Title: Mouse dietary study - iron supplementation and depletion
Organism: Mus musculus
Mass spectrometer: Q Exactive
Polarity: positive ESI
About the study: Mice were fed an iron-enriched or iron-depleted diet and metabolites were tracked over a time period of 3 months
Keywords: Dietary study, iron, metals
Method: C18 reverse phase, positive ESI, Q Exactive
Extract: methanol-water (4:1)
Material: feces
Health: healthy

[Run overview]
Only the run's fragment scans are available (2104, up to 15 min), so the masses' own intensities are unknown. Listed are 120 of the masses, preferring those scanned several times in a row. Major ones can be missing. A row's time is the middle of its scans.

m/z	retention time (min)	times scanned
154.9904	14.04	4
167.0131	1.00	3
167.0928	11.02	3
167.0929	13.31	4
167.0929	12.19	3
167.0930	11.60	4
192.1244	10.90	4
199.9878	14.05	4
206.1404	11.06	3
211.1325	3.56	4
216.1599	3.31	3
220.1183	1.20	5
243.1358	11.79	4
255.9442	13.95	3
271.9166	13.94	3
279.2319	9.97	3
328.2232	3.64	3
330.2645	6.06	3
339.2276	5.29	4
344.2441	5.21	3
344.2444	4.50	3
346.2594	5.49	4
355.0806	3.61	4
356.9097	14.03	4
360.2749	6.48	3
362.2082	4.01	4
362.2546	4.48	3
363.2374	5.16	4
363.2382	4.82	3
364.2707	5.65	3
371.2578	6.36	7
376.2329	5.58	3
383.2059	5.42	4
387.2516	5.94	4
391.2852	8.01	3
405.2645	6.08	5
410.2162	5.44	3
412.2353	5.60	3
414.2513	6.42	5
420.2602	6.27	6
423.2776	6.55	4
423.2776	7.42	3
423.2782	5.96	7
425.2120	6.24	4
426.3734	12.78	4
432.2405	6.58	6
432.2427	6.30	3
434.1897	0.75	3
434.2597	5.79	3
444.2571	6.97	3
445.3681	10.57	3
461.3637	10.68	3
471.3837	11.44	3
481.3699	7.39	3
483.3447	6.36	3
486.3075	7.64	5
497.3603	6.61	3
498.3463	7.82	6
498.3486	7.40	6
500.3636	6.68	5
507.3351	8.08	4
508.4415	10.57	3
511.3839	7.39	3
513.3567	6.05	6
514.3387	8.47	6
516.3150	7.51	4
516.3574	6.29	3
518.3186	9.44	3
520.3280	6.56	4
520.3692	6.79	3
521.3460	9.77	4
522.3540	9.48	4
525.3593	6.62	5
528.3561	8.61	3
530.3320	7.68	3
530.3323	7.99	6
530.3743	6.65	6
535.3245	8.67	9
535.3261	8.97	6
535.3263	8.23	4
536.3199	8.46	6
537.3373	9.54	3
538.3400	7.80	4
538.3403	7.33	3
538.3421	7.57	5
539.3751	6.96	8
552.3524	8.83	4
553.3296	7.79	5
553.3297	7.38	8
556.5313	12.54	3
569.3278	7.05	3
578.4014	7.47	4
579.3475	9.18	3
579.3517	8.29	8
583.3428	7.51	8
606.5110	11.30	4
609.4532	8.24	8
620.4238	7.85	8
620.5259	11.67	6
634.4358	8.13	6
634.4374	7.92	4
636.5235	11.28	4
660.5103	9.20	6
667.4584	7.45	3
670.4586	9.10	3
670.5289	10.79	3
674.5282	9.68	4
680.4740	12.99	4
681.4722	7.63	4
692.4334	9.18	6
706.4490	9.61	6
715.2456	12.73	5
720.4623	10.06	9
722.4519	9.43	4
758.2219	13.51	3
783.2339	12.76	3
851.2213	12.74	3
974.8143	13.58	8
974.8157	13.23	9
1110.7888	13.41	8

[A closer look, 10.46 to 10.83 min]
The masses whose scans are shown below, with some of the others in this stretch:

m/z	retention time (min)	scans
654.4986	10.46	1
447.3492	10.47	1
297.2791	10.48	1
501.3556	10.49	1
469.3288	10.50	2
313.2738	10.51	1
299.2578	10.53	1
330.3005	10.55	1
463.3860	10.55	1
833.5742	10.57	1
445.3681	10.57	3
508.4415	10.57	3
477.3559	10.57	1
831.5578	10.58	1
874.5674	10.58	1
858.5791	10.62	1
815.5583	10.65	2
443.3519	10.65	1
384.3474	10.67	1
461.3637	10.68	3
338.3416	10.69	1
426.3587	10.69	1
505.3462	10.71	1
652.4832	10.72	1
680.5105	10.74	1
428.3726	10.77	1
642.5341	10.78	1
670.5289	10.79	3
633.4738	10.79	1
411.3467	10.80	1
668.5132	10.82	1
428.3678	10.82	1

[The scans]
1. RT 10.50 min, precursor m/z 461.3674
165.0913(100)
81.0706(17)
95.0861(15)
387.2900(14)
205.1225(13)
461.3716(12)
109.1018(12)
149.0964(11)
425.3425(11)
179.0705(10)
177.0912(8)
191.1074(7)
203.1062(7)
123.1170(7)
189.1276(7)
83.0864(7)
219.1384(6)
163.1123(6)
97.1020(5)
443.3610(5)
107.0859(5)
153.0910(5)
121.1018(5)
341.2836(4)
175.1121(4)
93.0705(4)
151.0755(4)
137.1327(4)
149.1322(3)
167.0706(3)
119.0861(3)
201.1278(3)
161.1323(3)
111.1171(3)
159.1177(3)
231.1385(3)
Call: By mass alone: 123.1170 C9H15+, 109.1018 C8H13+, 107.0859 C8H11+, 97.1020 C7H13+, 95.0861 C7H11+, 83.0864 C6H11+, 81.0706 C6H9+. Tentative formulas, best first: C26H53O4S+, score 0.09. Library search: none.

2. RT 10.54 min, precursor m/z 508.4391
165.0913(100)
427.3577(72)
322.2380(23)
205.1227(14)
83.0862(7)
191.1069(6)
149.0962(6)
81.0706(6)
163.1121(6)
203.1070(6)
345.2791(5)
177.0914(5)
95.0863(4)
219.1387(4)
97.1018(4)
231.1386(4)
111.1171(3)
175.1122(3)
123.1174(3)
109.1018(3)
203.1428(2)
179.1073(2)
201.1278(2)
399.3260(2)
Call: Best ion formula, uncertain: C31H58NO4+. Confidence 0.62.
Fragment ions: 81.0706: C6H9+; 83.0862: C6H11+; 95.0863: C7H11+; 149.0962: C10H13O+; 163.1121: C11H15O+; 165.0913: C10H13O2+; 177.0914: C11H13O2+; 191.1069: C12H15O2+; 203.1070: C13H15O2+; 205.1227: C13H17O2+; 322.2380: C19H32NO3+; 427.3577: C29H47O2+

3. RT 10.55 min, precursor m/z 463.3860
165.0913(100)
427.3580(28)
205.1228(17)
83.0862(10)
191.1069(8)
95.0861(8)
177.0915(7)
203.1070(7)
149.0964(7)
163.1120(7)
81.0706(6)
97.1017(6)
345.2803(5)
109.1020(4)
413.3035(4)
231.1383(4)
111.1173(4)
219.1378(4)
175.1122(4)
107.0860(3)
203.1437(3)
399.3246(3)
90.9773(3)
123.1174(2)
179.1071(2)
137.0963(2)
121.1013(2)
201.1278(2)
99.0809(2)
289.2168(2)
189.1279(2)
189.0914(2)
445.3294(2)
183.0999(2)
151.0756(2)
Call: By mass alone: 97.1017 C7H13+, 95.0861 C7H11+, 83.0862 C6H11+, 81.0706 C6H9+. No formula scored well. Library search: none.

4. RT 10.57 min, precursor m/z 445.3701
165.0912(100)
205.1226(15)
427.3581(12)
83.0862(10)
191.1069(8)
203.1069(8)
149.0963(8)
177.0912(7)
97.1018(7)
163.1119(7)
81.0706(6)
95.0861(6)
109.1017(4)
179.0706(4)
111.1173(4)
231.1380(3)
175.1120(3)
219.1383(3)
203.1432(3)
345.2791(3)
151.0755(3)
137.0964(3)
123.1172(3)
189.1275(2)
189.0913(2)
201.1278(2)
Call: Ion C29H49O3+, likely [M+H]+ of C29H48O3; structure open. Confidence 0.73. Likely class: Prenol lipids.
Chance of each structure for C29H48O3 [M+H]+: Cc1c(C)c2c(c(C)c1O)CC(=O)C(C)(CCCC(C)CCCC(C)CCCC(C)C)O2: 0.09; Cc1c(C)c2c(c(C)c1O)CCC(C)(CCCC(C)CCCC(C)CCCC1(C)CO1)O2 (in silico): 0.07; Cc1c(C)c2c(c(C)c1O)CCC(C)(CCCC(C)CCCC(C)CCC1OC1(C)C)O2 (in silico): 0.03; something else: 0.81
Fragment ions: 81.0706: C6H9+; 83.0862: C6H11+; 95.0861: C7H11+; 97.1018: C7H13+; 109.1017: C8H13+; 111.1173: C8H15+; 149.0963: C10H13O+; 163.1119: C11H15O+; 165.0912: C10H13O2+; 177.0912: C11H13O2+; 179.0706: C10H11O3+; 191.1069: C12H15O2+; 203.1069: C13H15O2+; 205.1226: C13H17O2+; 427.3581: C29H47O2+

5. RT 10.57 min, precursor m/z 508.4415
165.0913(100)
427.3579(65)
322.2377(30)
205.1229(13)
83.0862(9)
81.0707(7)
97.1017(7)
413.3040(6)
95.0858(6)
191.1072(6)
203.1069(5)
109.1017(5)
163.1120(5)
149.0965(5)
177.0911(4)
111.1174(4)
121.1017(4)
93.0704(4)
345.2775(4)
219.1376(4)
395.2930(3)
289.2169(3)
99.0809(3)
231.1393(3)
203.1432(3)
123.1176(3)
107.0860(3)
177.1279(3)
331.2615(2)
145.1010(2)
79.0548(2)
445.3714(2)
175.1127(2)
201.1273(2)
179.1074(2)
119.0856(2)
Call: By mass alone: 109.1017 C8H13+, 97.1017 C7H13+, 95.0858 C7H11+, 83.0862 C6H11+, 81.0707 C6H9+. No formula scored well. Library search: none.

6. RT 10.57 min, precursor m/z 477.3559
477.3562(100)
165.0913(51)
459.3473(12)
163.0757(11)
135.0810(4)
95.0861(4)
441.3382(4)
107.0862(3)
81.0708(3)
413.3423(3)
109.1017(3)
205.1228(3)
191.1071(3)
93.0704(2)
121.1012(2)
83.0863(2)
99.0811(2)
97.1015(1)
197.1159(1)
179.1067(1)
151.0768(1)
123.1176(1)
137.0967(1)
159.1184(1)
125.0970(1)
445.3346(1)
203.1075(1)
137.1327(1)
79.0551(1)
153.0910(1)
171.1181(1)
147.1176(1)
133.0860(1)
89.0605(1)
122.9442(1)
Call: Neutral losses: H2O to 459.3473. Tentative formulas, best first: C29H49O5+, score 0.79; C27H50NaO5+, score 0.13. Under C29H49O5+: assigned product ions: 459.3473 C29H47O4+, 441.3382 C29H45O3+, 413.3423 C28H45O2+, 205.1228 C13H17O2+, 191.1071 C12H15O2+, 165.0913 C10H13O2+, 163.0757 C10H11O2+, 135.0810 C9H11O+, 121.1012 C9H13+, 109.1017 C8H13+, 107.0862 C8H11+, 95.0861 C7H11+, 93.0704 C7H9+, 83.0863 C6H11+, 81.0708 C6H9+. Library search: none.

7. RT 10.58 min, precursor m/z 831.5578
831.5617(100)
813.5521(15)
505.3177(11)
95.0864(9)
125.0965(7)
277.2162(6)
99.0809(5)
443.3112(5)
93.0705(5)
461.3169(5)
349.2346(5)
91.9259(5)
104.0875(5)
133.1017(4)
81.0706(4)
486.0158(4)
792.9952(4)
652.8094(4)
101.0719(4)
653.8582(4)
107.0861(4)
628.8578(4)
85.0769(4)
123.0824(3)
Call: Neutral losses: H2O to 813.5521. By mass alone: 133.1017 C10H13+, 107.0861 C8H11+, 101.0719 C4H9N2O+, 99.0809 C6H11O+, 95.0864 C7H11+, 93.0705 C7H9+, 85.0769 C4H9N2+, 81.0706 C6H9+. No formula scored well. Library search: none.

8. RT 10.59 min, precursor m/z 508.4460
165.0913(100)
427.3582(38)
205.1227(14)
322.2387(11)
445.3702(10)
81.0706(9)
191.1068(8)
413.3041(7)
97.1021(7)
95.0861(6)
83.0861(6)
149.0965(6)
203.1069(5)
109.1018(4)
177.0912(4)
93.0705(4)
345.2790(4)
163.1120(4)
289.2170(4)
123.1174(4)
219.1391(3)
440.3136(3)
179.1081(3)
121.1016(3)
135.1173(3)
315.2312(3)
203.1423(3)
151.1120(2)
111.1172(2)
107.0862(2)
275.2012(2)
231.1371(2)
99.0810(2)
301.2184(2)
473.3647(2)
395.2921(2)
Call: By mass alone: 97.1021 C7H13+, 95.0861 C7H11+, 83.0861 C6H11+, 81.0706 C6H9+. No formula scored well. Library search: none.

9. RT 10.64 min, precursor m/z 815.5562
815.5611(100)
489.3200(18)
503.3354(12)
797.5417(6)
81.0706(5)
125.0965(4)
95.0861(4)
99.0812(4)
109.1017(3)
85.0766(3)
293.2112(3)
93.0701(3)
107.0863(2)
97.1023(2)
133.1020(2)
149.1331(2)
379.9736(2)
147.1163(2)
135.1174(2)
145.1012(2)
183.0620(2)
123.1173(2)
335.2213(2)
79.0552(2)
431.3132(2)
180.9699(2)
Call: By mass alone: 149.1331 C11H17+, 145.1012 C11H13+, 135.1174 C10H15+, 133.1020 C10H13+, 125.0965 C8H13O+, 123.1173 C9H15+, 109.1017 C8H13+, 107.0863 C8H11+, 99.0812 C6H11O+, 97.1023 C7H13+, 95.0861 C7H11+, 93.0701 C7H9+, 85.0766 C4H9N2+, 81.0706 C6H9+, 79.0552 C6H7+. No formula scored well. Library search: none.

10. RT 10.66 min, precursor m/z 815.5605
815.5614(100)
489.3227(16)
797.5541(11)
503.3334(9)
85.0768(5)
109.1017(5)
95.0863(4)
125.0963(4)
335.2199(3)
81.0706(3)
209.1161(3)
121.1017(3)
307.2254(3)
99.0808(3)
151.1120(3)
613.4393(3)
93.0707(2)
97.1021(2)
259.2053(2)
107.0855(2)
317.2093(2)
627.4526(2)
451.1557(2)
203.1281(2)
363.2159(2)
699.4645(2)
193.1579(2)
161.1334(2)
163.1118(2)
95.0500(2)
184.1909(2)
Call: Neutral losses: H2O to 797.5541. By mass alone: 161.1334 C12H17+, 121.1017 C9H13+, 109.1017 C8H13+, 107.0855 C8H11+, 99.0808 C6H11O+, 97.1021 C7H13+, 95.0863 C7H11+, 95.0500 C6H7O+, 93.0707 C7H9+, 85.0768 C4H9N2+, 81.0706 C6H9+. No formula scored well. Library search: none.

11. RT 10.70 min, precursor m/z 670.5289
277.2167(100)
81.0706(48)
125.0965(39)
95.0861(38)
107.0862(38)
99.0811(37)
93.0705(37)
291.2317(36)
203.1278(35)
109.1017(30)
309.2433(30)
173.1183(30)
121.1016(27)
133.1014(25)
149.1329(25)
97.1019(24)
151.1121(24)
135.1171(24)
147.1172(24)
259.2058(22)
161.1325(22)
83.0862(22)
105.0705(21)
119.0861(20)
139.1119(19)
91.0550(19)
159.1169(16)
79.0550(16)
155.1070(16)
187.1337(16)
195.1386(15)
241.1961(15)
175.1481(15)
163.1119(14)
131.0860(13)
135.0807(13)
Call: By mass alone: 173.1183 C9H17O3+, 161.1325 C12H17+, 159.1169 C12H15+, 149.1329 C11H17+, 147.1172 C11H15+, 135.1171 C10H15+, 133.1014 C10H13+, 131.0860 C10H11+, 121.1016 C9H13+, 119.0861 C9H11+, 109.1017 C8H13+, 107.0862 C8H11+, 105.0705 C8H9+, 99.0811 C6H11O+, 97.1019 C7H13+, 95.0861 C7H11+, 93.0705 C7H9+, 91.0550 C7H7+, 83.0862 C6H11+, 81.0706 C6H9+, 79.0550 C6H7+. Often a marker: 91.0550 (benzyl or tropylium); isomers are possible. Tentative formulas, best first: C38H72NO8+, score 0.21. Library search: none.

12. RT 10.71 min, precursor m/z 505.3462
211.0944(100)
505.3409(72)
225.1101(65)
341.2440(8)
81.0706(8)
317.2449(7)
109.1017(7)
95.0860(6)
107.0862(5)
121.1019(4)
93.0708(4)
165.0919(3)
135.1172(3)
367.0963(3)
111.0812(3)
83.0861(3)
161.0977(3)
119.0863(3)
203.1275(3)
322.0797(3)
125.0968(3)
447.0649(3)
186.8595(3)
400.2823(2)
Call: By mass alone: 109.1017 C8H13+, 95.0860 C7H11+, 81.0706 C6H9+. No formula scored well. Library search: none.

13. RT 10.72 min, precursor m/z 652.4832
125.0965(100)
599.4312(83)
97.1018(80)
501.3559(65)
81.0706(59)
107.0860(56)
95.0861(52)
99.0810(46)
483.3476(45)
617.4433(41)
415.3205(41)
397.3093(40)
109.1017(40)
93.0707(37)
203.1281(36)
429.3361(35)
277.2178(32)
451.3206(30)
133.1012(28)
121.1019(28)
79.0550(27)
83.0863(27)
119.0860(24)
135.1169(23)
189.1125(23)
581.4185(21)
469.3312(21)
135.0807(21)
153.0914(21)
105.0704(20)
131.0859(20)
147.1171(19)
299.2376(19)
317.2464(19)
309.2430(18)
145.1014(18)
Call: By mass alone: 147.1171 C11H15+, 145.1014 C11H13+, 135.1169 C10H15+, 133.1012 C10H13+, 131.0859 C10H11+, 125.0965 C8H13O+, 121.1019 C9H13+, 119.0860 C9H11+, 109.1017 C8H13+, 107.0860 C8H11+, 105.0704 C8H9+, 99.0810 C6H11O+, 97.1018 C7H13+, 95.0861 C7H11+, 93.0707 C7H9+, 83.0863 C6H11+, 81.0706 C6H9+, 79.0550 C6H7+. No formula scored well. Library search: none.

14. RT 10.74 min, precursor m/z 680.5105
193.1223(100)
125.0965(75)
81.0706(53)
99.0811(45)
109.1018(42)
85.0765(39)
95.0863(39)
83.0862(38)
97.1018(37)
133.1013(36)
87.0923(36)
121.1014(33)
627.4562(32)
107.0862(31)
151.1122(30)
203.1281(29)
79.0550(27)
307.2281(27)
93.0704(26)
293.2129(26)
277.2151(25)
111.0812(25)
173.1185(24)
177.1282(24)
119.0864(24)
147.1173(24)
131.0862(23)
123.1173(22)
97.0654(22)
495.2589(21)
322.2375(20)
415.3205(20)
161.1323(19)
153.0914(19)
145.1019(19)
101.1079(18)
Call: Best ion formula, uncertain: C39H70NO8+. This ion alone may not settle the call. Confidence 0.52.
Fragment ions: 79.0550: C6H7+; 81.0706: C6H9+; 83.0862: C6H11+; 93.0704: C7H9+; 95.0863: C7H11+; 97.0654: C6H9O+; 97.1018: C7H13+; 99.0811: C6H11O+; 107.0862: C8H11+; 109.1018: C8H13+; 111.0812: C7H11O+; 119.0864: C9H11+; 121.1014: C9H13+; 123.1173: C9H15+; 125.0965: C8H13O+; 131.0862: C10H11+; 133.1013: C10H13+; 145.1019: C11H13+; 147.1173: C11H15+; 151.1122: C10H15O+; 153.0914: C9H13O2+; 161.1323: C12H17+; 173.1185: C9H17O3+; 177.1282: C12H17O+; 193.1223: C12H17O2+; 203.1281: C10H19O4+; 293.2129: C18H29O3+; 307.2281: C19H31O3+; 322.2375: C19H32NO3+; 415.3205: C27H43O3+

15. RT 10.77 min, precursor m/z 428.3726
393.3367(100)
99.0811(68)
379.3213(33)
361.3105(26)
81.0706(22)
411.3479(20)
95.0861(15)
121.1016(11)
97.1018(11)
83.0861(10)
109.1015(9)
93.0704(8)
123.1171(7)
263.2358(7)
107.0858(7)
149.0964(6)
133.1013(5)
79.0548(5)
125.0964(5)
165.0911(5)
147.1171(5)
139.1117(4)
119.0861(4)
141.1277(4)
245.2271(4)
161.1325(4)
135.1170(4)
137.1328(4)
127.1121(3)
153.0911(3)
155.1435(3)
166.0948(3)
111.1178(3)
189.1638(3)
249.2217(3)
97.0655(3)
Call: Ion C25H50NO4+, likely [M+NH4]+ of C25H46O4; structure open. Confidence 0.77.
Fragment ions: 79.0548: C6H7+; 81.0706: C6H9+; 83.0861: C6H11+; 93.0704: C7H9+; 95.0861: C7H11+; 97.1018: C7H13+; 99.0811: C6H11O+; 107.0858: C8H11+; 109.1015: C8H13+; 121.1016: C9H13+; 123.1171: C9H15+; 125.0964: C8H13O+; 133.1013: C10H13+; 139.1117: C9H15O+; 147.1171: C11H15+; 149.0964: C10H13O+; 165.0911: C10H13O2+; 361.3105: C24H41O2+; 379.3213: C24H43O3+; 393.3367: C25H45O3+; 411.3479: C25H47O4+

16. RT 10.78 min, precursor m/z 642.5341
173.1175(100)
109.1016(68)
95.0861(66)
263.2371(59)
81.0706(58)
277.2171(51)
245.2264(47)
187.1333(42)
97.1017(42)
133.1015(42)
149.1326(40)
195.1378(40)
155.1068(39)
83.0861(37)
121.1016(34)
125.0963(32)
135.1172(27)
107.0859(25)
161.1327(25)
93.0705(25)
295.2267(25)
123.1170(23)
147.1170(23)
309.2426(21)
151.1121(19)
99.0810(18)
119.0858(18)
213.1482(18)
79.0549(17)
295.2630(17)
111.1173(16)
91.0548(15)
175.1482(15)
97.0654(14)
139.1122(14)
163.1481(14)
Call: By mass alone: 163.1481 C12H19+, 161.1327 C12H17+, 149.1326 C11H17+, 147.1170 C11H15+, 139.1122 C9H15O+, 135.1172 C10H15+, 133.1015 C10H13+, 123.1170 C9H15+, 121.1016 C9H13+, 119.0858 C9H11+, 111.1173 C8H15+, 109.1016 C8H13+, 107.0859 C8H11+, 99.0810 C6H11O+, 97.1017 C7H13+, 97.0654 C6H9O+, 95.0861 C7H11+, 93.0705 C7H9+, 91.0548 C7H7+, 83.0861 C6H11+, 81.0706 C6H9+, 79.0549 C6H7+. Often a marker: 91.0548 (benzyl or tropylium); isomers are possible. Tentative formulas, best first: C37H72NO7+, score 0.31. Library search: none.

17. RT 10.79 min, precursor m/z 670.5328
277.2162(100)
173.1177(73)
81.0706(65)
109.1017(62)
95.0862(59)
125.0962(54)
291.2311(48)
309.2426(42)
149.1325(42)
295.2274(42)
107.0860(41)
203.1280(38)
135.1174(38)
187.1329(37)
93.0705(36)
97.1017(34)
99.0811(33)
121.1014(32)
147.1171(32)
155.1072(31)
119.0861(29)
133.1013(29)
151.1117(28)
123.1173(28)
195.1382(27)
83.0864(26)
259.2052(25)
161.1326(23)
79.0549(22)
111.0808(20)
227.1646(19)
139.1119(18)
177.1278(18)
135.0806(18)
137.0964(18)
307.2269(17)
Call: By mass alone: 161.1326 C12H17+, 155.1072 C9H15O2+, 149.1325 C11H17+, 147.1171 C11H15+, 135.1174 C10H15+, 133.1013 C10H13+, 123.1173 C9H15+, 121.1014 C9H13+, 119.0861 C9H11+, 111.0808 C7H11O+, 109.1017 C8H13+, 107.0860 C8H11+, 99.0811 C6H11O+, 97.1017 C7H13+, 95.0862 C7H11+, 93.0705 C7H9+, 83.0864 C6H11+, 81.0706 C6H9+, 79.0549 C6H7+. No formula scored well. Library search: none.

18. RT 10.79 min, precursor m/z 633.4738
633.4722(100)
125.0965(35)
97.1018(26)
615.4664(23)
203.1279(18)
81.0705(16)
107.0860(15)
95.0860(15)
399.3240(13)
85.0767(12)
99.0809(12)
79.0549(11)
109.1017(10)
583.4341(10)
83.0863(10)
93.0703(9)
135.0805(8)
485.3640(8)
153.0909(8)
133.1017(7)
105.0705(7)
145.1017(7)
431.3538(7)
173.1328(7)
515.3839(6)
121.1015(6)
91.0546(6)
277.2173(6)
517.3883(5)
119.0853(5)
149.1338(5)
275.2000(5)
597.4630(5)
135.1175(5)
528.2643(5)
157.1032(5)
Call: Neutral losses: H2O to 615.4664. By mass alone: 173.1328 C13H17+, 149.1338 C11H17+, 145.1017 C11H13+, 135.1175 C10H15+, 133.1017 C10H13+, 125.0965 C8H13O+, 121.1015 C9H13+, 119.0853 C9H11+, 109.1017 C8H13+, 107.0860 C8H11+, 105.0705 C8H9+, 99.0809 C6H11O+, 97.1018 C7H13+, 95.0860 C7H11+, 93.0703 C7H9+, 91.0546 C7H7+, 85.0767 C4H9N2+, 83.0863 C6H11+, 81.0705 C6H9+, 79.0549 C6H7+. Often a marker: 91.0546 (benzyl or tropylium); isomers are possible. Tentative formulas, best first: C39H61N4O3+, score 0.28. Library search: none.

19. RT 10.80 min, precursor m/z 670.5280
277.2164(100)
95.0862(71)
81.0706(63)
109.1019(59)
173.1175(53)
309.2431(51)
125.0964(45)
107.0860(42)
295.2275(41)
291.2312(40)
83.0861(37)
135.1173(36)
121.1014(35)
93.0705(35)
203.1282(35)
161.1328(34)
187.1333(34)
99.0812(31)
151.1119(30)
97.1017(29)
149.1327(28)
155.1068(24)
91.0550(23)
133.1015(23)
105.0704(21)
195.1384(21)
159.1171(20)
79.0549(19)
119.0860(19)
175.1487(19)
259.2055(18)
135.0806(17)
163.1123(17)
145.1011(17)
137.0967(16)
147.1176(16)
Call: By mass alone: 163.1123 C11H15O+, 161.1328 C12H17+, 159.1171 C12H15+, 149.1327 C11H17+, 147.1176 C11H15+, 145.1011 C11H13+, 137.0967 C9H13O+, 135.1173 C10H15+, 133.1015 C10H13+, 121.1014 C9H13+, 119.0860 C9H11+, 109.1019 C8H13+, 107.0860 C8H11+, 105.0704 C8H9+, 99.0812 C6H11O+, 97.1017 C7H13+, 95.0862 C7H11+, 93.0705 C7H9+, 91.0550 C7H7+, 83.0861 C6H11+, 81.0706 C6H9+, 79.0549 C6H7+. Often a marker: 91.0550 (benzyl or tropylium); isomers are possible. Tentative formulas, best first: C38H72NO8+, score 0.35. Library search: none.

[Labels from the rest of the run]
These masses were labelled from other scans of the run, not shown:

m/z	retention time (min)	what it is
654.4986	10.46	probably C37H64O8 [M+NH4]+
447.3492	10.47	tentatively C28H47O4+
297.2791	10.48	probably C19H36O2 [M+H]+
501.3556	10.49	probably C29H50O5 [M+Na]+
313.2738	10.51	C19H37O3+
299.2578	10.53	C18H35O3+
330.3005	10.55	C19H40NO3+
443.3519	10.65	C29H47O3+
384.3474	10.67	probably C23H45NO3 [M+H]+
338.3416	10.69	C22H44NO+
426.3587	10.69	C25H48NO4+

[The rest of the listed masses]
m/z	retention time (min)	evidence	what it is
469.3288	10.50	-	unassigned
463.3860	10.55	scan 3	unassigned
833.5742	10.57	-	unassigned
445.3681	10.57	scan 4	probably C29H48O3 [M+H]+
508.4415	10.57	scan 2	tentatively C31H58NO4+
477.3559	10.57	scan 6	unassigned
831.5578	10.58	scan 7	unassigned
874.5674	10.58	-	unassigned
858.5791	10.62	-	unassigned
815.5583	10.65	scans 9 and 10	unassigned
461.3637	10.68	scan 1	unassigned
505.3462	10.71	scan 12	unassigned
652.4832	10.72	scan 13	unassigned
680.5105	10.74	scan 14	tentatively C39H70NO8+
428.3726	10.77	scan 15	probably C25H46O4 [M+NH4]+
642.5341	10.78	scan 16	unassigned
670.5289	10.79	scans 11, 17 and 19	unassigned
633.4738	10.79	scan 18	unassigned
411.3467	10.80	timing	probably [M+H]+ of the molecule that gives 428.3726 (C25H46O4)
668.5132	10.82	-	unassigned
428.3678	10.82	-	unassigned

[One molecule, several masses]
- At 10.77 min, 2 masses probably come from one molecule, C25H46O4: 428.3726 [M+NH4]+ and 411.3467 [M+H]+.